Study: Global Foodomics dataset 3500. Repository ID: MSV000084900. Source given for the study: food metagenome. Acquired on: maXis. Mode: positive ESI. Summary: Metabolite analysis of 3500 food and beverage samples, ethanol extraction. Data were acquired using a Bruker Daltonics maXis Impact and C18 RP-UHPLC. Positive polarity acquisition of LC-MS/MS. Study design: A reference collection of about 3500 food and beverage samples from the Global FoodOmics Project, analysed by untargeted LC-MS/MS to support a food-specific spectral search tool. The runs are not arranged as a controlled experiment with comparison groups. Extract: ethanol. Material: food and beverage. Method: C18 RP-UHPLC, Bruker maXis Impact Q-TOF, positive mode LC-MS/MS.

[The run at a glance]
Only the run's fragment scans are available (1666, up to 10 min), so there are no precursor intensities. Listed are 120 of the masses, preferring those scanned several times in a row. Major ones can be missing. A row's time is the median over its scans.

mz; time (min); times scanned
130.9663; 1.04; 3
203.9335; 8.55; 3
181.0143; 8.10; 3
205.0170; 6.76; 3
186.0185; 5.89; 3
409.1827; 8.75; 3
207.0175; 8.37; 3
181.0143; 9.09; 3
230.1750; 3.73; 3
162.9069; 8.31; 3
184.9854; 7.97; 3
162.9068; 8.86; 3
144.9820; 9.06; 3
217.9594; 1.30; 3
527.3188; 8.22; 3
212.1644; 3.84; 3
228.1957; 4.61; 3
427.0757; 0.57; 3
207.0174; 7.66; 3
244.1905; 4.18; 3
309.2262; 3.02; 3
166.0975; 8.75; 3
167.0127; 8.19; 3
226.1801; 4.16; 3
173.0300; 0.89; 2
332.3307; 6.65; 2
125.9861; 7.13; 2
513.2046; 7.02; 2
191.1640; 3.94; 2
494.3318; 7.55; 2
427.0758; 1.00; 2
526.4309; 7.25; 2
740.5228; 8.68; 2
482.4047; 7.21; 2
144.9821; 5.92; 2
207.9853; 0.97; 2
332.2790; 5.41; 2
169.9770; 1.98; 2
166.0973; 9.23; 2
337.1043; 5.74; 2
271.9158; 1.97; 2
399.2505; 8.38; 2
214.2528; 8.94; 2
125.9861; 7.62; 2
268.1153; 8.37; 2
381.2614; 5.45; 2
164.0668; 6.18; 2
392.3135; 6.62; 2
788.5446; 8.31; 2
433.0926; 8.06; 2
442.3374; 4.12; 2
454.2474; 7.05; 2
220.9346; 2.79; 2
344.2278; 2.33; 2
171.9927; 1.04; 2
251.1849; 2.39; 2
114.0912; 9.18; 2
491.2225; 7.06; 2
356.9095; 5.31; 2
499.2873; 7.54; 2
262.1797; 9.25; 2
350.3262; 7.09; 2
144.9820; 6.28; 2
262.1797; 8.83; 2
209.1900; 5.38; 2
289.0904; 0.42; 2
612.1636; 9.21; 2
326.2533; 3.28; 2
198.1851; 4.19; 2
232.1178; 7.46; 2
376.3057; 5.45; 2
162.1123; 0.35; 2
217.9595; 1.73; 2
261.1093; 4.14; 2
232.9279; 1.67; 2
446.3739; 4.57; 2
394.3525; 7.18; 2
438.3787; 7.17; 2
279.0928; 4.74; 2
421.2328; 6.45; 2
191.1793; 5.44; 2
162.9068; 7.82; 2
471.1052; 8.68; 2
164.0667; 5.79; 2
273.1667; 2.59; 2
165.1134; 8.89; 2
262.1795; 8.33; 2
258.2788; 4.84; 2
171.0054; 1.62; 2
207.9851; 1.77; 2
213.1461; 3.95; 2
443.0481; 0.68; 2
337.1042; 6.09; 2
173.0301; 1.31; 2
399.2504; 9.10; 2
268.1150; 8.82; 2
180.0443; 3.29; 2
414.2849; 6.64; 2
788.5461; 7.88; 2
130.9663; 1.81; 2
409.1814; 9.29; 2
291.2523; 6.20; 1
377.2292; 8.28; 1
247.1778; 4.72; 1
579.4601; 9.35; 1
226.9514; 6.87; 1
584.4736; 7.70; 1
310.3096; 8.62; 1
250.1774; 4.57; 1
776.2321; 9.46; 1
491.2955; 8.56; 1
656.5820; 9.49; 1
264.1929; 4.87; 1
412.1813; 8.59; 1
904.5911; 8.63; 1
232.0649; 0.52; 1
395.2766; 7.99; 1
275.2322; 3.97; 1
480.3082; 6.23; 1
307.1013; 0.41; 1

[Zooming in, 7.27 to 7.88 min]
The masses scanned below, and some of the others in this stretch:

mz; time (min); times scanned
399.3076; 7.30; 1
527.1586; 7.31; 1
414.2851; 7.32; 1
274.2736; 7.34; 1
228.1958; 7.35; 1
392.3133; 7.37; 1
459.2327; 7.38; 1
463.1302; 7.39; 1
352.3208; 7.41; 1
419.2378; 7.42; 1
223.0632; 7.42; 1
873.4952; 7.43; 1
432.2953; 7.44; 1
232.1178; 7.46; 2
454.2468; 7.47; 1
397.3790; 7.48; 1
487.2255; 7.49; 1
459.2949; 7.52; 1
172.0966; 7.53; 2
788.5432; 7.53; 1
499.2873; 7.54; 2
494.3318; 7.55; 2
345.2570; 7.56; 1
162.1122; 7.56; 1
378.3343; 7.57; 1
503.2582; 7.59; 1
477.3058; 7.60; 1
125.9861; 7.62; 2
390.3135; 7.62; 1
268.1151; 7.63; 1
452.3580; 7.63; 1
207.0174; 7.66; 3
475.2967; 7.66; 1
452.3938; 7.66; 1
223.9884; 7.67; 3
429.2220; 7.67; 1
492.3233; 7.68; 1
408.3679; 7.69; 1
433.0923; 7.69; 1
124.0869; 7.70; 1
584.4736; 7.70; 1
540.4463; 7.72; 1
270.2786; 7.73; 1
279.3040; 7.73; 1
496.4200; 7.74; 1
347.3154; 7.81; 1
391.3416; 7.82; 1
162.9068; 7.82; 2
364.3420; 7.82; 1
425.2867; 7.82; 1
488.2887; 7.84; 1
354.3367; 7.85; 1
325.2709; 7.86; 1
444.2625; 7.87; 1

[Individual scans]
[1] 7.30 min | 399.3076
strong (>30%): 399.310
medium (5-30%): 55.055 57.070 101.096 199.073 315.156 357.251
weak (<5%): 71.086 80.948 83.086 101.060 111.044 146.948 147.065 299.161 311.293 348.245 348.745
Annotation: Likely formula C21H44O5 ([M+Na]+, ion C21H44NaO5+). Another ion of the same compound would help confirm this.
Assigned peaks:
- 55.055 = C4H7+
- 57.070 = C4H9+
- 71.086 = C5H11+
- 83.086 = C6H11+
- 101.060 = C5H9O2+
- 101.096 = C6H13O+
- 111.044 = C6H7O2+
- 147.065 = C6H11O4+
- 311.293 = C20H39O2+
- 399.310 = precursor

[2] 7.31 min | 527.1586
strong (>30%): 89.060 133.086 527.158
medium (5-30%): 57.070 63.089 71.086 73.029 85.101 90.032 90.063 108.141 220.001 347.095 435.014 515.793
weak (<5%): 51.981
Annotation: Formula candidates: C18H32NaO16+, score 0.55; C24H31O11S+, score 0.18. If right, neutral C18H32O16, [M+Na]+. If C18H32NaO16+: fragments: 347.095 C12H20NaO10+, 133.086 C6H13O3+, 89.060 C4H9O2+, 85.101 C6H13+, 73.029 C3H5O2+, 71.086 C5H11+, 57.070 C4H9+. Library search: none.

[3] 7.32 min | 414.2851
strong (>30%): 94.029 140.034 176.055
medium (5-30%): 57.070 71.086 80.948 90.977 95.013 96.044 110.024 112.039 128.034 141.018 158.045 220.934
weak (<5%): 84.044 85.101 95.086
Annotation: Likely formula C22H39NO6 ([M+H]+, ion C22H40NO6+).
Assigned peaks:
- 57.070 = C4H9+
- 71.086 = C5H11+
- 84.044 = C4H6NO+
- 85.101 = C6H13+
- 94.029 = C5H4NO+
- 95.013 = C5H3O2+
- 95.086 = C7H11+
- 96.044 = C5H6NO+
- 110.024 = C5H4NO2+
- 112.039 = C5H6NO2+
- 128.034 = C5H6NO3+
- 140.034 = C6H6NO3+
- 141.018 = C6H5O4+
- 158.045 = C6H8NO4+
- 176.055 = C6H10NO5+

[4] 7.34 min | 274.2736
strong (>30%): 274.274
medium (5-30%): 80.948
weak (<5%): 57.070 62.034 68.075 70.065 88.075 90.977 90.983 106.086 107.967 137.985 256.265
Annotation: Ion formula C16H36NO2+; adduct and structure open.

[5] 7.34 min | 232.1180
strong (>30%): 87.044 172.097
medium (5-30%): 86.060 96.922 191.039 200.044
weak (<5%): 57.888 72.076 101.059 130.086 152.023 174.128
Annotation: Likely formula C10H17NO5 ([M+H]+, ion C10H18NO5+). Class: Carboxylic acids and derivatives.
Ranked candidates for C10H17NO5 [M+H]+:
- 0.31 2-[acetyl(2-acetyloxyethyl)amino]ethyl acetate, CC(=O)OCCN(CCOC(C)=O)C(C)=O
- 0.69 not listed
Assigned peaks:
- 86.060 = C4H8NO+
- 87.044 = C4H7O2+
- 172.097 = C8H14NO3+

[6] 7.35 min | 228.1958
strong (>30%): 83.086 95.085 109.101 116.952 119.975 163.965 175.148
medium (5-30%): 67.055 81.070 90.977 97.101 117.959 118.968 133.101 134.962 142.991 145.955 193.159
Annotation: Ion formula C13H26NO2+; adduct and structure open.

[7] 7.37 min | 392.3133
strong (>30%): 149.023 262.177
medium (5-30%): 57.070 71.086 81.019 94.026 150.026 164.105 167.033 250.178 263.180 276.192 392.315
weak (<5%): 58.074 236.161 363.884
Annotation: Small ions: 71.086 C5H11+, 57.070 C4H9+. No formula scored well. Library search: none.

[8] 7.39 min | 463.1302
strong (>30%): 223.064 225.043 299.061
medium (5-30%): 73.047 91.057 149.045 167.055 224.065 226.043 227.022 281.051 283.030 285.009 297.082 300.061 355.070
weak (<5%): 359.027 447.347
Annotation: Reads as siloxane background ion.

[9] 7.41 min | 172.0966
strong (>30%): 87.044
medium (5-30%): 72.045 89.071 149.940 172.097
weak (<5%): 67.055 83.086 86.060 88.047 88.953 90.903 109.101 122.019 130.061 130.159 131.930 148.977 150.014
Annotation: Ion formula C8H14NO3+; adduct and structure open. May be an in-source fragment.
Assigned peaks:
- 72.045 = C3H6NO+
- 87.044 = C4H7O2+
- 172.097 = precursor

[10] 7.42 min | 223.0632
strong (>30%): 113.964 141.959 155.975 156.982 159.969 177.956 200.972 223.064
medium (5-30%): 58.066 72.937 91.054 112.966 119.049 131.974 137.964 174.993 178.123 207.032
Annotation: Small ions: 91.054 C7H7+, 58.066 C3H8N+. No formula scored well. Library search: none.

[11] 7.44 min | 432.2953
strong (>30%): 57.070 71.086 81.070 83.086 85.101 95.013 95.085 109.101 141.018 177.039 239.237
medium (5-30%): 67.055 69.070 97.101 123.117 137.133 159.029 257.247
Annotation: [M+NH4]+ of C22H38O7; a weak lead is Ascorbyl palmitate, CCCCCCCCCCCCCCCC(=O)OCC(O)C1OC(=O)C(O)=C1O or something close to it.
Assigned peaks:
- 57.070 = C4H9+
- 67.055 = C5H7+
- 69.070 = C5H9+
- 71.086 = C5H11+
- 81.070 = C6H9+
- 83.086 = C6H11+
- 85.101 = C6H13+
- 95.013 = C5H3O2+
- 95.085 = C7H11+
- 97.101 = C7H13+
- 109.101 = C8H13+
- 123.117 = C9H15+
- 137.133 = C10H17+
- 141.018 = C6H5O4+
- 159.029 = C6H7O5+
- 177.039 = C6H9O6+
- 239.237 = C16H31O+
- 257.247 = C16H33O2+

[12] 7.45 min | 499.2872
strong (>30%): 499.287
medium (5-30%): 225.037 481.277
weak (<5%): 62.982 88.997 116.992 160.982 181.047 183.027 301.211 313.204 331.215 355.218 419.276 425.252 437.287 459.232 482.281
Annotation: Likely formula C24H44O9 ([M+Na]+, ion C24H44NaO9+). Another ion of the same compound would help confirm this.
Assigned peaks:
- 181.047 = C7H10NaO4+
- 225.037 = C8H10NaO6+
- 419.276 = C23H40NaO5+
- 437.287 = C23H42NaO6+
- 481.277 = C24H42NaO8+
- 499.287 = precursor

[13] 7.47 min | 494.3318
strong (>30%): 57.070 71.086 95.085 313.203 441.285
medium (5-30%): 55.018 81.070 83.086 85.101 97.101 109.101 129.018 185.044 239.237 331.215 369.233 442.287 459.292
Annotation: Appears at about the same time as scan 12, and the two masses fit one molecule, C24H44O9, as [M+Na]+ there and [M+NH4]+ here. So this ion is probably C24H48NO9+.
Assigned peaks:
- 55.018 = C3H3O+
- 57.070 = C4H9+
- 71.086 = C5H11+
- 81.070 = C6H9+
- 83.086 = C6H11+
- 85.101 = C6H13+
- 95.085 = C7H11+
- 97.101 = C7H13+
- 109.101 = C8H13+
- 129.018 = C5H5O4+
- 185.044 = C8H9O5+
- 239.237 = C16H31O+
- 441.285 = C24H41O7+

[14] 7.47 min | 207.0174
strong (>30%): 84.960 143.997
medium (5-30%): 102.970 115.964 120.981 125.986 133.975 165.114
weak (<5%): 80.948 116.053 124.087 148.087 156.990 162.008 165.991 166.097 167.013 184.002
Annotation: Reads as inorganic or metal-containing ion.

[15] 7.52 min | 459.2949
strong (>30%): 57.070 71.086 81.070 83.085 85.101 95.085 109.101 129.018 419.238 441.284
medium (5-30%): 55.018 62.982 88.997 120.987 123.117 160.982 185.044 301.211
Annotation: Likely formula C24H42O8 ([M+H]+, ion C24H43O8+).
Assigned peaks:
- 55.018 = C3H3O+
- 57.070 = C4H9+
- 71.086 = C5H11+
- 81.070 = C6H9+
- 83.085 = C6H11+
- 85.101 = C6H13+
- 95.085 = C7H11+
- 109.101 = C8H13+
- 123.117 = C9H15+
- 129.018 = C5H5O4+
- 185.044 = C8H9O5+
- 441.284 = C24H41O7+

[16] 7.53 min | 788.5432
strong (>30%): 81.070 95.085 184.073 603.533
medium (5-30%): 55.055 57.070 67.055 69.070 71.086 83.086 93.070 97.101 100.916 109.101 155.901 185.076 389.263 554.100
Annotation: Level 3: PS 36:2 | C42H78NO10P | [M+H]+. Only the total of carbons and double bonds is known.
Assigned peaks:
- 55.055 = C4H7+
- 57.070 = C4H9+
- 67.055 = C5H7+
- 69.070 = C5H9+
- 71.086 = C5H11+
- 81.070 = C6H9+
- 83.086 = C6H11+
- 93.070 = C7H9+
- 95.085 = C7H11+
- 97.101 = C7H13+
- 109.101 = C8H13+
- 603.533 = C39H71O4+

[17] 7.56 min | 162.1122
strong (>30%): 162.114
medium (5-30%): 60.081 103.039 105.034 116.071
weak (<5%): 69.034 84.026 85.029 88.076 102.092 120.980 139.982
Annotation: Ion formula C7H16NO3+; adduct and structure open.
Assigned peaks:
- 60.081 = C3H10N+
- 69.034 = C4H5O+
- 85.029 = C4H5O2+
- 88.076 = C4H10NO+
- 102.092 = C5H12NO+
- 103.039 = C4H7O3+
- 116.071 = C5H10NO2+
- 162.114 = precursor

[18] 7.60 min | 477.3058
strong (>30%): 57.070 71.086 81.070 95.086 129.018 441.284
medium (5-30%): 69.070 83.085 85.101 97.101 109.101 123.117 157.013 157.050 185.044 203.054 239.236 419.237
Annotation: Elutes with scan 12, and together they fit one molecule, C24H44O9, as [M+Na]+ there and [M+H]+ here. So this ion is probably C24H45O9+.
Assigned peaks:
- 57.070 = C4H9+
- 69.070 = C5H9+
- 71.086 = C5H11+
- 81.070 = C6H9+
- 83.085 = C6H11+
- 85.101 = C6H13+
- 95.086 = C7H11+
- 97.101 = C7H13+
- 109.101 = C8H13+
- 123.117 = C9H15+
- 129.018 = C5H5O4+
- 157.013 = C6H5O5+
- 157.050 = C7H9O4+
- 185.044 = C8H9O5+
- 203.054 = C8H11O6+
- 239.236 = C16H31O+
- 441.284 = C24H41O7+

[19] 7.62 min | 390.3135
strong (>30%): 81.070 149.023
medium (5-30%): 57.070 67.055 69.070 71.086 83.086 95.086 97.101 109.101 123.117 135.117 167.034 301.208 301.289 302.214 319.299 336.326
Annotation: Small ions: 135.117 C10H15+, 123.117 C9H15+, 109.101 C8H13+, 97.101 C7H13+, 95.086 C7H11+, 83.086 C6H11+, 81.070 C6H9+, 71.086 C5H11+, 69.070 C5H9+, 67.055 C5H7+, 57.070 C4H9+. No formula scored well. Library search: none.

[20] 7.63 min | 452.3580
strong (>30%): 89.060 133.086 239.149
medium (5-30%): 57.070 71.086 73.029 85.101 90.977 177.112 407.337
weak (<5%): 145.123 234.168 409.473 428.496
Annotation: Likely formula C23H46O7 ([M+NH4]+, ion C23H50NO7+).
Ranked candidates for C23H46O7 [M+NH4]+:
- 0.09 CCCCCCCCCCCCOCCOCCOCCOCCOCCOC=O (in silico)
- 0.07 C=CCCCCCCCCCOCCOCCOCCOCCOCCOCCO
- 0.84 not listed
Assigned peaks:
- 57.070 = C4H9+
- 71.086 = C5H11+
- 73.029 = C3H5O2+
- 85.101 = C6H13+
- 89.060 = C4H9O2+
- 133.086 = C6H13O3+
- 145.123 = C8H17O2+
- 177.112 = C8H17O4+
- 239.149 = C10H23O6+
- 407.337 = C22H47O6+

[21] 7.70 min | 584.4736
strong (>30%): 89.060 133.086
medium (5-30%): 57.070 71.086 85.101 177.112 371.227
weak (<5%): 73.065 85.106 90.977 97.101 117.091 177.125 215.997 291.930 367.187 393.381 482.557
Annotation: [M+NH4]+ of C30H62O9; a weak lead is CCCCCCCCCCCCCCOCCOCCOCCOCCOCCOCCOCCOCCO or something close to it.
Assigned peaks:
- 57.070 = C4H9+
- 71.086 = C5H11+
- 73.065 = C4H9O+
- 85.101 = C6H13+
- 89.060 = C4H9O2+
- 97.101 = C7H13+
- 133.086 = C6H13O3+
- 177.112 = C8H17O4+
- 371.227 = C16H35O9+

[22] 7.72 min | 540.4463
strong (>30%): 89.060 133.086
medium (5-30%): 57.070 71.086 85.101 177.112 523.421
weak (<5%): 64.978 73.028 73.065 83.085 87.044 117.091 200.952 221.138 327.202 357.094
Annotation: [M+NH4]+ of C28H58O8; a weak lead is CCCCCCCCCCCCCCOCCOCCOCCOCCOCCOCCOCCO or something close to it.
Assigned peaks:
- 57.070 = C4H9+
- 71.086 = C5H11+
- 73.065 = C4H9O+
- 85.101 = C6H13+
- 87.044 = C4H7O2+
- 523.421 = C28H59O8+

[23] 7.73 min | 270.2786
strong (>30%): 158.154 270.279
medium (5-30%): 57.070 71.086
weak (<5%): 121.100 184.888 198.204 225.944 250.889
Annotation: Likely formula C17H35NO ([M+H]+, ion C17H36NO+).
Ranked candidates for C17H35NO [M+H]+:
- 0.28 N,N-bis(2-ethylhexyl)formamide, CCCCC(CC)CN(C=O)CC(CC)CCCC
- 0.06 N,N-dioctylformamide, CCCCCCCCN(C=O)CCCCCCCC
- 0.04 N-octylnonanamide, CCCCCCCCNC(=O)CCCCCCCC
- 0.62 not listed
Assigned peaks:
- 57.070 = C4H9+
- 71.086 = C5H11+
- 158.154 = C9H20NO+
- 270.279 = precursor

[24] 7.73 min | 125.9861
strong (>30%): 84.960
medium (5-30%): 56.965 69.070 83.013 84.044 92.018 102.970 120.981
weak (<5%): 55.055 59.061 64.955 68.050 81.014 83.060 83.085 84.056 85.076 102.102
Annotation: Likely calcium adduct ion: CaC3H4NO2+.

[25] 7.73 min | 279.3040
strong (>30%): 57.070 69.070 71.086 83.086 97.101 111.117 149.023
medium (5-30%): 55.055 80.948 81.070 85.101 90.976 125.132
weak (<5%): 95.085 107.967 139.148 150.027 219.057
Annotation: Ion formula C20H39+; adduct and structure open.
Assigned peaks:
- 55.055 = C4H7+
- 57.070 = C4H9+
- 69.070 = C5H9+
- 71.086 = C5H11+
- 81.070 = C6H9+
- 83.086 = C6H11+
- 85.101 = C6H13+
- 97.101 = C7H13+
- 111.117 = C8H15+
- 125.132 = C9H17+

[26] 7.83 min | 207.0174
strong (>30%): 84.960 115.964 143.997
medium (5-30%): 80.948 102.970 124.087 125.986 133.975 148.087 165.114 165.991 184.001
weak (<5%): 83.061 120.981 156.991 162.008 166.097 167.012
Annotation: Reads as inorganic or metal-containing ion.

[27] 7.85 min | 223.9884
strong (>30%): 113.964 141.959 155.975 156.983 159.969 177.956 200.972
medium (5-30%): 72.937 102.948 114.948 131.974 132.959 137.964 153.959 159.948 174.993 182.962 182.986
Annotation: Reads as inorganic or metal-containing ion.

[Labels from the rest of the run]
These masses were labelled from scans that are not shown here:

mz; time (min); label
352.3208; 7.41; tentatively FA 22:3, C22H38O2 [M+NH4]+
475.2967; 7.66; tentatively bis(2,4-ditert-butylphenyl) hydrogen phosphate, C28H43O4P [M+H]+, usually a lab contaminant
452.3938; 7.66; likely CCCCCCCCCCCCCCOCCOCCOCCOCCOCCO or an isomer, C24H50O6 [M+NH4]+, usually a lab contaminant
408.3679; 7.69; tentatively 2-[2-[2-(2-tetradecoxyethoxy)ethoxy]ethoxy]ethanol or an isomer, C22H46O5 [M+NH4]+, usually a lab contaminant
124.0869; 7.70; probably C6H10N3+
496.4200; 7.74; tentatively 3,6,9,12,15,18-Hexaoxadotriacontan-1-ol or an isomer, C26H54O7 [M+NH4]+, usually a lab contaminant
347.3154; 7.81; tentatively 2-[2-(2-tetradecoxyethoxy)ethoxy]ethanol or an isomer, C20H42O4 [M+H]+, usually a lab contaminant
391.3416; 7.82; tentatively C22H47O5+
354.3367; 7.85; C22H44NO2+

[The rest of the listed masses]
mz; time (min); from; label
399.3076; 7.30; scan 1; probably C21H44O5 [M+Na]+
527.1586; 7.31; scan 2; unknown
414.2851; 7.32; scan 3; probably C22H39NO6 [M+H]+
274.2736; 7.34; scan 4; probably C16H36NO2+
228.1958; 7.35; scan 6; probably C13H26NO2+
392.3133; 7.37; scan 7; unknown
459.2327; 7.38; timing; probably [M+2Na-H]+ of the molecule that gives 432.2953 (tentatively Ascorbyl palmitate or an isomer)
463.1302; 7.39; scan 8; probably a siloxane background ion
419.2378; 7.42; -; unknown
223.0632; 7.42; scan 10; unknown
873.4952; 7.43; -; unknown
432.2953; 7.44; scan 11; tentatively Ascorbyl palmitate or an isomer, C22H38O7 [M+NH4]+
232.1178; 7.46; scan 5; probably C10H17NO5 [M+H]+
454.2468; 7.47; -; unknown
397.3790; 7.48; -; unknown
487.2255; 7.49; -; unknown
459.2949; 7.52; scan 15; probably C24H42O8 [M+H]+
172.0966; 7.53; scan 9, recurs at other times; C8H14NO3+ (perhaps background, or a peak's tail)
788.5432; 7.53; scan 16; PS 36:2, C42H78NO10P [M+H]+
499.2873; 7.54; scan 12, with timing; probably [M+Na]+ of the molecule that gives 494.3318 (C24H44O9)
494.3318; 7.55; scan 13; probably C24H44O9 [M+NH4]+
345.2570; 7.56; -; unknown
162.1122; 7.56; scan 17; C7H16NO3+
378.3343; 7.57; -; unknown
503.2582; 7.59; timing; probably [M+2Na-H]+ of the molecule that gives 459.2949 (C24H42O8)
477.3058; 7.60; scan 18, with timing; probably [M+H]+ of the molecule that gives 494.3318 (C24H44O9)
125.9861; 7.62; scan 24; probably a calcium adduct ion
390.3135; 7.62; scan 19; unknown
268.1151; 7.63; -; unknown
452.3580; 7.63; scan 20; probably C23H46O7 [M+NH4]+
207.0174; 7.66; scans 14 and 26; probably an inorganic or metal-containing ion
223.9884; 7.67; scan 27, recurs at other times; probably an inorganic or metal-containing ion (perhaps background, or a peak's tail)
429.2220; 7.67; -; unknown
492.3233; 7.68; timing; probably [M+NH4]+ of the molecule that gives 475.2967 (C28H43O4P), usually a lab contaminant
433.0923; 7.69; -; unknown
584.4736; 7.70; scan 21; tentatively CCCCCCCCCCCCCCOCCOCCOCCOCCOCCOCCOCCOCCO or an isomer, C30H62O9 [M+NH4]+, usually a lab contaminant
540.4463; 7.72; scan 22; tentatively CCCCCCCCCCCCCCOCCOCCOCCOCCOCCOCCOCCO or an isomer, C28H58O8 [M+NH4]+, usually a lab contaminant
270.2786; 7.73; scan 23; probably C17H35NO [M+H]+
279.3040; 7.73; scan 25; C20H39+
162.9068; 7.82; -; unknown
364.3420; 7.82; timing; probably [M+NH4]+ of the molecule that gives 347.3154 (tentatively 2-[2-(2-tetradecoxyethoxy)ethoxy]ethanol or an isomer), usually a lab contaminant
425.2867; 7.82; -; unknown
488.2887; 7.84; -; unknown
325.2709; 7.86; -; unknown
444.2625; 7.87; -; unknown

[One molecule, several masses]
- At 7.44 min, 2 masses probably come from one molecule, tentatively Ascorbyl palmitate or an isomer (C22H38O7): 432.2953 [M+NH4]+ and 459.2327 [M+2Na-H]+.
- At 7.52 min, 2 masses probably come from one molecule, C24H42O8: 459.2949 [M+H]+ and 503.2582 [M+2Na-H]+.
- At 7.55 min, 3 masses probably come from one molecule, C24H44O9: 494.3318 [M+NH4]+, 477.3058 [M+H]+ and 499.2873 [M+Na]+.
- At 7.66 min, 2 masses probably come from one molecule, tentatively bis(2,4-ditert-butylphenyl) hydrogen phosphate (C28H43O4P), usually a lab contaminant: 475.2967 [M+H]+ and 492.3233 [M+NH4]+.
- At 7.81 min, 2 masses probably come from one molecule, tentatively 2-[2-(2-tetradecoxyethoxy)ethoxy]ethanol or an isomer (C20H42O4), usually a lab contaminant: 347.3154 [M+H]+ and 364.3420 [M+NH4]+.